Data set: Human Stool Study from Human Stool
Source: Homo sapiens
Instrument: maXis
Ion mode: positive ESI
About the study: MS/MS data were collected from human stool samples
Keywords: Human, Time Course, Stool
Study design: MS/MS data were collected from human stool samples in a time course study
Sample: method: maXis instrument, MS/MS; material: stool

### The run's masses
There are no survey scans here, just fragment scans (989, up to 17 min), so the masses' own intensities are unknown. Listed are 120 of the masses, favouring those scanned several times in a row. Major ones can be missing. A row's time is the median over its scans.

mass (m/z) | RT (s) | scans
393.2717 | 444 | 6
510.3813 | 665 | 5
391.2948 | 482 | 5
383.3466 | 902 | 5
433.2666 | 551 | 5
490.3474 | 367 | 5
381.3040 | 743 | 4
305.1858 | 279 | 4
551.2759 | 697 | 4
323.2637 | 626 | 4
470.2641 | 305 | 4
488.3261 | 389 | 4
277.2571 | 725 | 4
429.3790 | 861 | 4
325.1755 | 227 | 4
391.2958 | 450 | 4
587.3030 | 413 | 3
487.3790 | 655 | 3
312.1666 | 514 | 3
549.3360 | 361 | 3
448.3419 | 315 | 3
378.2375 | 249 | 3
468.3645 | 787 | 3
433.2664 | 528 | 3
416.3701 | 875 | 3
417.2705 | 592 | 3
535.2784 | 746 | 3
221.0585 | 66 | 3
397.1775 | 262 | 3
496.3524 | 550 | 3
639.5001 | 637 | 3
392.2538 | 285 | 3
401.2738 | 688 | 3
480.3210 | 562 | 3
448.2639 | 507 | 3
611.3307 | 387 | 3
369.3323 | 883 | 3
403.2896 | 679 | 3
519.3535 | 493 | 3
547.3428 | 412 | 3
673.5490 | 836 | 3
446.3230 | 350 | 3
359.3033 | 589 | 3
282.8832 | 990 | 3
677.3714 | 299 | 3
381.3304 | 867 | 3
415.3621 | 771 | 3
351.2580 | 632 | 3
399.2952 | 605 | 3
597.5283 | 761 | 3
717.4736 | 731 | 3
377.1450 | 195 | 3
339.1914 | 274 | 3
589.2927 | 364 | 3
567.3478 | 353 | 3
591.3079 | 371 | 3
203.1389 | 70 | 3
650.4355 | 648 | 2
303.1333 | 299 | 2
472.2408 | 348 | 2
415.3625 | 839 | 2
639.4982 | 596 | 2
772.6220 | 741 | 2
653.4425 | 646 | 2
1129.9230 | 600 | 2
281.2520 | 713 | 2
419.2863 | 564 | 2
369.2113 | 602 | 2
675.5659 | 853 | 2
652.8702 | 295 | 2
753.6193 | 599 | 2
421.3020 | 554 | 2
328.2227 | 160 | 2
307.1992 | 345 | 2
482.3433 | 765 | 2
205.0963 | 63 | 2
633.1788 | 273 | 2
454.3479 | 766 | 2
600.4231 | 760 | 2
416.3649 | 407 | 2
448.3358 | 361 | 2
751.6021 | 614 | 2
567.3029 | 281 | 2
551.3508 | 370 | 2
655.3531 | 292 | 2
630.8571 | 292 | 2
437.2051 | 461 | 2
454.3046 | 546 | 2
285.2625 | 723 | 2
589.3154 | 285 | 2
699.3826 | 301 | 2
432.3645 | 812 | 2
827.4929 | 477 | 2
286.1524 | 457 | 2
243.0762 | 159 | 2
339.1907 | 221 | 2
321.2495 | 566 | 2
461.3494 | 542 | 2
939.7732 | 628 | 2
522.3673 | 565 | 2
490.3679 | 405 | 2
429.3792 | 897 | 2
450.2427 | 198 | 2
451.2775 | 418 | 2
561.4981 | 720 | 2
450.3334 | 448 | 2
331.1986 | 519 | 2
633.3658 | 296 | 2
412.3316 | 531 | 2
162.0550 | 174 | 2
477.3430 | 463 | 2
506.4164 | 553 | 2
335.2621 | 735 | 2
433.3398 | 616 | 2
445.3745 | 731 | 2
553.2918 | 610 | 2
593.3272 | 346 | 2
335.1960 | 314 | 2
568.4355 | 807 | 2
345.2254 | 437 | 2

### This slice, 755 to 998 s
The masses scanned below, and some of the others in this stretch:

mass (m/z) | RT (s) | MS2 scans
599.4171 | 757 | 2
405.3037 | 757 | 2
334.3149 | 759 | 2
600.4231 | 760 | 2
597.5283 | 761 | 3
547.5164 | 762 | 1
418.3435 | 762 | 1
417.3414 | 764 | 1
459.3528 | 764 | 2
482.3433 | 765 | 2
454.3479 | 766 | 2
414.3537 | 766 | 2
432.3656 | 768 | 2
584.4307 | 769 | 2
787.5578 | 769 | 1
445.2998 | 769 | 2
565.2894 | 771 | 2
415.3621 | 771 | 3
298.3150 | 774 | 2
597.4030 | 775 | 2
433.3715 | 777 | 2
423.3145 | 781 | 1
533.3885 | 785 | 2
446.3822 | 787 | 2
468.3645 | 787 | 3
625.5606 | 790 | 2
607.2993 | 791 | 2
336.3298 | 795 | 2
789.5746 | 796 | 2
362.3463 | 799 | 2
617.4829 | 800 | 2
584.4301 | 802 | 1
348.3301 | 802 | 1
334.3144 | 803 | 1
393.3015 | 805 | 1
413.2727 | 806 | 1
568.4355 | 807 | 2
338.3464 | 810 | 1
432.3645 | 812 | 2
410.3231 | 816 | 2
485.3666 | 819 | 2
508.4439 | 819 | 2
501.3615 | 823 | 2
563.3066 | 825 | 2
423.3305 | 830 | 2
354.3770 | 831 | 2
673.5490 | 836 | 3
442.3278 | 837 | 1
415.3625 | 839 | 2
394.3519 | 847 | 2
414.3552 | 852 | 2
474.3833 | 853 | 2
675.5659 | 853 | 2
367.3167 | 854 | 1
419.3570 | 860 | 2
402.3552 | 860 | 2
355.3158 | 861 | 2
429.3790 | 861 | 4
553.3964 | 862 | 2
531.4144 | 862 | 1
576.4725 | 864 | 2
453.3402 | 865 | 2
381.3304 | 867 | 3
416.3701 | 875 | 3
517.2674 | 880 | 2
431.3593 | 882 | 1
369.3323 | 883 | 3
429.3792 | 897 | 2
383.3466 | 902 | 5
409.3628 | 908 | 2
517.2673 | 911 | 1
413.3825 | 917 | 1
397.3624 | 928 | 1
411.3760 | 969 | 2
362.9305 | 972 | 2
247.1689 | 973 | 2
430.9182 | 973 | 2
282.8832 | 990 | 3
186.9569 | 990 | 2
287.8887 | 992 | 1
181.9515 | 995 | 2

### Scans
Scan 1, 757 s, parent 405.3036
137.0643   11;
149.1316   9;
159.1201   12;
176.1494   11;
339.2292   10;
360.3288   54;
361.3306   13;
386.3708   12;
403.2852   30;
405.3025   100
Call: No confident formula. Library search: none.

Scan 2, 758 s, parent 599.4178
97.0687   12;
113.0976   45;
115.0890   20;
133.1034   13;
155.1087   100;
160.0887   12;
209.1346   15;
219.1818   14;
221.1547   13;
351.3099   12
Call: No confident formula. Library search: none.

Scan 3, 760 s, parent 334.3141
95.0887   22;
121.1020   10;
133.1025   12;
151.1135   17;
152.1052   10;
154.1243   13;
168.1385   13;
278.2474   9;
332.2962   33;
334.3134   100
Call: Best ion formula, uncertain: C22H40NO+. This scan alone may not settle the call.

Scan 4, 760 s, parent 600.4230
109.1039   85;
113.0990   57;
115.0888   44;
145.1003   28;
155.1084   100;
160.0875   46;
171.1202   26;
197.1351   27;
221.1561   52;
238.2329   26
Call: By mass alone: 155.1084 C9H15O2+. No confident formula. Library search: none.

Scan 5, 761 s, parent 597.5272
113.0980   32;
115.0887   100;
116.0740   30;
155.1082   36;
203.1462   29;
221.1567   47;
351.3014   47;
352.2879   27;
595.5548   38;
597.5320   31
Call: By mass alone: 155.1082 C9H15O2+, 113.0980 C7H13O+. No confident formula. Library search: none.

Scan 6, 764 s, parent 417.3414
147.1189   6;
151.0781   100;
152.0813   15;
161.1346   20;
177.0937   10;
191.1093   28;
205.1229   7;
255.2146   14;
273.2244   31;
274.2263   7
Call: Best ion formula, uncertain: C27H45O3+. This scan alone may not settle the call. Some main peaks are unassigned, so the spectrum may be mixed.

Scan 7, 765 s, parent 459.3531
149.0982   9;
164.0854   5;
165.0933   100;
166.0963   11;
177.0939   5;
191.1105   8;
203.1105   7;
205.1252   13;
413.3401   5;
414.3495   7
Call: Tentative formulas, best first: C26H51O4S+, score 0.09. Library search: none.

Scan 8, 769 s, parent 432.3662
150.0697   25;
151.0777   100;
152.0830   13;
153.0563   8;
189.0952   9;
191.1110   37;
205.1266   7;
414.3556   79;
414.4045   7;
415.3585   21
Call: Precursor loses H2O to 414.3556. No confident formula. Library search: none.

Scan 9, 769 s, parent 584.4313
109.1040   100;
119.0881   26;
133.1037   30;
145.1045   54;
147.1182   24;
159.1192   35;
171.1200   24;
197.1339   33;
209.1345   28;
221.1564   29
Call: No confident formula. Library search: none.

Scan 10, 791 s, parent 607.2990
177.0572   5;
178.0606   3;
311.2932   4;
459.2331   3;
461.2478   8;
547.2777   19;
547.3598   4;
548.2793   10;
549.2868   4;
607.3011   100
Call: Precursor loses C2H4O2 to 547.2777. No confident formula. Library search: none.

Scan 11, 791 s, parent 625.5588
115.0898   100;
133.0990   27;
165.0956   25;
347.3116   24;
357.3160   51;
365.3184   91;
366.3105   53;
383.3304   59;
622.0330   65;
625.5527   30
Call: Best ion formula, uncertain: C37H73N2O5+. This scan alone may not settle the call.

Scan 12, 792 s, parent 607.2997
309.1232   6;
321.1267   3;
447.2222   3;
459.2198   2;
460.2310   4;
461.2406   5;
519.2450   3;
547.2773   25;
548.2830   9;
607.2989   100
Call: Precursor loses C2H4O2 to 547.2773, C6H10O4 to 461.2406. No confident formula. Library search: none.

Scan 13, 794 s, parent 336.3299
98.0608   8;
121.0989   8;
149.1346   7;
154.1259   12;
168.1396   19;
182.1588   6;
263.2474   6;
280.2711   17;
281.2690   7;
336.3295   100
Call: Best ion formula, uncertain: C22H42NO+. This scan alone may not settle the call.

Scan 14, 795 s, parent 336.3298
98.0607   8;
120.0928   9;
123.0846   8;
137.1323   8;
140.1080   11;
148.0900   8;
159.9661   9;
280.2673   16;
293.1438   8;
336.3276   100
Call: Best ion formula, uncertain: C22H42NO+. This scan alone may not settle the call.

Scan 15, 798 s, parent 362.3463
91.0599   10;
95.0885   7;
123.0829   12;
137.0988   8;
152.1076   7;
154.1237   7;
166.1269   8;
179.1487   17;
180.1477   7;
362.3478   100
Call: No confident formula. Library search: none.

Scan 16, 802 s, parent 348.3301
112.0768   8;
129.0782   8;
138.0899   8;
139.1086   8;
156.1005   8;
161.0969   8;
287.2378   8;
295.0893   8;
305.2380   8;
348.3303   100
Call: Best ion formula, uncertain: C23H42NO+. This scan alone may not settle the call.

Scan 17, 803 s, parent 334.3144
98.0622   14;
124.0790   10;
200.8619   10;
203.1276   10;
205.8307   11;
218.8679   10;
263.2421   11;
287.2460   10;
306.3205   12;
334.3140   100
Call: Best ion formula, uncertain: C22H40NO+. This scan alone may not settle the call.

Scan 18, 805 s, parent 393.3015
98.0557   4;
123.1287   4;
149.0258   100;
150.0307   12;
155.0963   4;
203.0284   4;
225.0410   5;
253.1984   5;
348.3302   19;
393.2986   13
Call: Best ion formula, uncertain: C22H42NaO4+. This scan alone may not settle the call. Some main peaks are unassigned, so the spectrum may be mixed.

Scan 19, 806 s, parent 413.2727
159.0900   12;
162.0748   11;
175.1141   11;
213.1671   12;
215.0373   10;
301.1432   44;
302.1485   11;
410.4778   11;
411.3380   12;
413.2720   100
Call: No confident formula. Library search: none.

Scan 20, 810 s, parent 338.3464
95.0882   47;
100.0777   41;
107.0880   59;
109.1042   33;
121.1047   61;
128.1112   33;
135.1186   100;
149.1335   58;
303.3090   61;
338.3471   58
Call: Precursor loses H2O + NH3 to 303.3090. By mass alone: 135.1186 C10H15+. No confident formula. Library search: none.

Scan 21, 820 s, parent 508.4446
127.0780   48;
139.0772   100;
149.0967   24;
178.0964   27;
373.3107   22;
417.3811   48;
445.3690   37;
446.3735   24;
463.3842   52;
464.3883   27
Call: Precursor loses C2H7N to 463.3842, C3H9NO2 to 417.3811. No confident formula. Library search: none.

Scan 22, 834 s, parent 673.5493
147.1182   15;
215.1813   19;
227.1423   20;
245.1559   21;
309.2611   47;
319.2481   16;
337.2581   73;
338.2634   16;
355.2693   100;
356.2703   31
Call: Likely formula C42H72O6 ([M+H]+, ion C42H73O6+). Estimated probability 0.92. Likely class: Steroids and steroid derivatives.
Chance of each structure for C42H72O6 [M+H]+:
- CCCCCCC(O)CCCCCCCCCCC(=O)OC1CCC2(C)C(CCC3C2CC(=O)C2(C)C(C(C)CCC(=O)O)CCC32)C1 (in silico): 0.09
- CCCCCCCCC=CCCCCCCCC(=O)OC1CCC2(C)C(C1)CC(O)C1C2CC(O)C2(C)C(C(C)CCC(=O)O)CCC12: 0.07
- none of these: 0.84
Fragment ions:
- 337.2581 C17H37O6+
- 319.2481 C17H35O5+
- 309.2611 C23H33+
- 245.1559 C16H21O2+
- 227.1423 C16H19O+
- 215.1813 C16H23+
- 147.1182 C11H15+

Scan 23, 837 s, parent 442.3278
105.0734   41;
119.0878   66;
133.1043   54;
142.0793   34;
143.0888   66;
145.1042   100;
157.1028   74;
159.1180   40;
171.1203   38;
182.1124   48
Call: Best ion formula, uncertain: C28H44NO3+. Some main peaks are unassigned, so the spectrum may be mixed.

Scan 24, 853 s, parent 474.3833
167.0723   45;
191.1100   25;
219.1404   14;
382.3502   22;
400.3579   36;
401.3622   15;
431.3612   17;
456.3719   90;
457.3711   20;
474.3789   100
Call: Precursor loses H2O to 456.3719. Tentative formulas, best first: C26H52NO6+, score 0.35. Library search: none.

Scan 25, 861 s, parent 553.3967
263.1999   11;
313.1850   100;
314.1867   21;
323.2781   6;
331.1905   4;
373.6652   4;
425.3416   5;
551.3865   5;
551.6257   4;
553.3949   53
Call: Best ion formula, uncertain: C30H58NaO5S+. Estimated probability 0.67.
Chance of each structure for C30H58O5S [M+Na]+:
- Didodecyl 3,3'-sulphinylbispropionate, CCCCCCCCCCCCOC(=O)CC[S+]([O-])CCC(=O)OCCCCCCCCCCCC: 0.34
- none of these: 0.66
Fragment ions:
- 553.3949 C30H58NaO5S+ precursor
- 313.1850 C17H29O3S+

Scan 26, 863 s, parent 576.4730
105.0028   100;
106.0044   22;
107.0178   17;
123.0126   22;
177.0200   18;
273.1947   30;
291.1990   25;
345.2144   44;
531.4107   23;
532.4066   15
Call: No confident formula. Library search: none.

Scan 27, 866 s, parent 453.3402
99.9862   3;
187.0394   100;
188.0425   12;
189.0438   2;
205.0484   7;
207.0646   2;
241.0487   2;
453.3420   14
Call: Best ion formula, uncertain: C30H45O3+. This scan alone may not settle the call. Estimated probability 0.61.
Fragment ions:
- 187.0394 C11H7O3+

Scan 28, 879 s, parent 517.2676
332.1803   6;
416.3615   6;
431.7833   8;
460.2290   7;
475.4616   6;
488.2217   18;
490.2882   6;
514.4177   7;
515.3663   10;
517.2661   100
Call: No confident formula. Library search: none.

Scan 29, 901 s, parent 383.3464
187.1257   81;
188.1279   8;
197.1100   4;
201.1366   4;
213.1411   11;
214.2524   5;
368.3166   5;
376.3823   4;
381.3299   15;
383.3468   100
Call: Best ion formula, uncertain: C26H43N2+. This scan alone may not settle the call.

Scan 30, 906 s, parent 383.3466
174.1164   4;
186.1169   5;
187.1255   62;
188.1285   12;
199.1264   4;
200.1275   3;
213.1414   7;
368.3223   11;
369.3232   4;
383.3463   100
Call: Best ion formula, uncertain: C26H43N2+. This scan alone may not settle the call.

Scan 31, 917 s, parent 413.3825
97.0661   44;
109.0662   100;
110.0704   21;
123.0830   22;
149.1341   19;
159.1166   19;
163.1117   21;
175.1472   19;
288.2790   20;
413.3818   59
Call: By mass alone: 149.1341 C11H17+. No confident formula. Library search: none.

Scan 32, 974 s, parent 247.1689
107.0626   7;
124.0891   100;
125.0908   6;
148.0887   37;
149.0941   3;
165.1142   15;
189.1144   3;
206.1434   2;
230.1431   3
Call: Best ion formula, uncertain: C12H19N6+. This scan alone may not settle the call. Some main peaks are unassigned, so the spectrum may be mixed.

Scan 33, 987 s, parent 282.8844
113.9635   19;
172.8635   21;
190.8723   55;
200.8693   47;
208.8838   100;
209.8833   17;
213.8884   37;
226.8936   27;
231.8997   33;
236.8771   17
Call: Reads as inorganic or metal-containing ion. Estimated probability 0.80.

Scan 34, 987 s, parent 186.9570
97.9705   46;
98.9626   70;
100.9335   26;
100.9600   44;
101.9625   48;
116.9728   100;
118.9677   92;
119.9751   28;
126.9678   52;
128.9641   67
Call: Reads as inorganic or metal-containing ion. Estimated probability 0.80.

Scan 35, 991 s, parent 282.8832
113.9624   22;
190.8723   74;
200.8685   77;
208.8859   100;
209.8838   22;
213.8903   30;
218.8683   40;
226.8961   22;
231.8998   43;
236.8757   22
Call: Reads as inorganic or metal-containing ion. Estimated probability 0.80.

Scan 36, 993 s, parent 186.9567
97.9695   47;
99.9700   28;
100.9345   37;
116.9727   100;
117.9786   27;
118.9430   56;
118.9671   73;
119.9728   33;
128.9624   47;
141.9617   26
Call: Reads as inorganic or metal-containing ion. This scan alone may not settle the call. Estimated probability 0.78.

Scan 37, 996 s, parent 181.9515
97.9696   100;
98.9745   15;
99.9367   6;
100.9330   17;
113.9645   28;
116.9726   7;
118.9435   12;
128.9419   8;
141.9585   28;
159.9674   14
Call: Reads as inorganic or metal-containing ion. Estimated probability 0.80.

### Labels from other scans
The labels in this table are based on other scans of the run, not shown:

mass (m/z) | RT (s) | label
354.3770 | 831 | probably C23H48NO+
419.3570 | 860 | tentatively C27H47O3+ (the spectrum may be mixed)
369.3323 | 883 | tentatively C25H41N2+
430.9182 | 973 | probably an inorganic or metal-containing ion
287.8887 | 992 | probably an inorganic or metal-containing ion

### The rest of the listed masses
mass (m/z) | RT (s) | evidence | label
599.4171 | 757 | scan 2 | unknown
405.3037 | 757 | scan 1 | unknown
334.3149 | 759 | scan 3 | tentatively C22H40NO+
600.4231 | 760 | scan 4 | unknown
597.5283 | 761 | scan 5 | unknown
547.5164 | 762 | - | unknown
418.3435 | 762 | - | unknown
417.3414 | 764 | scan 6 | tentatively C27H45O3+ (the spectrum may be mixed)
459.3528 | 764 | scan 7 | unknown
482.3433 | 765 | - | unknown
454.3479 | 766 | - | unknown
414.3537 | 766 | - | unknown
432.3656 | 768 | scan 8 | unknown
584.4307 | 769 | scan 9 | unknown
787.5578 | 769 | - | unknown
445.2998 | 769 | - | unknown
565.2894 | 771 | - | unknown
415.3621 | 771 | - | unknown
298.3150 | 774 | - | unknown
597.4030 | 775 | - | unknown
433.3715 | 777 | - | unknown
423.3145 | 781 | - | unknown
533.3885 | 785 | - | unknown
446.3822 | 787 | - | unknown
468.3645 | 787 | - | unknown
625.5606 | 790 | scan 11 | tentatively C37H73N2O5+
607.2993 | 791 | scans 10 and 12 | unknown
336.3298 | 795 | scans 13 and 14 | tentatively C22H42NO+
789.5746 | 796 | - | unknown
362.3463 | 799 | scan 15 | unknown
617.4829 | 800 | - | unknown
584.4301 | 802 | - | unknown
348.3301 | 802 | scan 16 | tentatively C23H42NO+
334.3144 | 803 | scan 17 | tentatively C22H40NO+
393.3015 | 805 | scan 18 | tentatively C22H42NaO4+ (the spectrum may be mixed)
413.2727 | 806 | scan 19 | unknown
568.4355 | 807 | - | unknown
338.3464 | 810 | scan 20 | unknown
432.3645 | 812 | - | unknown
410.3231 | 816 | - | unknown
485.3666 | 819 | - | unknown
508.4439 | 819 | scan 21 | unknown
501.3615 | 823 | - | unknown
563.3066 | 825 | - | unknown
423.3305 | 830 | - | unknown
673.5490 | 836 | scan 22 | probably C42H72O6 [M+H]+
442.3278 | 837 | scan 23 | tentatively C28H44NO3+ (the spectrum may be mixed)
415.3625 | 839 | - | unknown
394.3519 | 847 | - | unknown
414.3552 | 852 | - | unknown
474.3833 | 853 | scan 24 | unknown
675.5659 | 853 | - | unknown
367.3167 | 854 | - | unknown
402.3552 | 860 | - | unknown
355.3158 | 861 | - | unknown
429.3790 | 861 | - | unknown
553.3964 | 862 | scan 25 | tentatively C30H58NaO5S+
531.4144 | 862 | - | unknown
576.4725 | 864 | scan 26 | unknown
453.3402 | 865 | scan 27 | tentatively C30H45O3+
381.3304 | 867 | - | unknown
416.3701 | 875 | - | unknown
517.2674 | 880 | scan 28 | unknown
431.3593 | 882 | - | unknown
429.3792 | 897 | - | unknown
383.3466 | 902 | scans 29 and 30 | tentatively C26H43N2+
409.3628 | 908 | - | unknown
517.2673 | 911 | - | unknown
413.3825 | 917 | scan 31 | unknown
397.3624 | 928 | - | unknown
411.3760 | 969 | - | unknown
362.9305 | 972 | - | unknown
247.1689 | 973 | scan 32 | tentatively C12H19N6+ (the spectrum may be mixed)
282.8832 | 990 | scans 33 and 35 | probably an inorganic or metal-containing ion
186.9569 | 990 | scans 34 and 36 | probably an inorganic or metal-containing ion
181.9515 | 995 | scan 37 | probably an inorganic or metal-containing ion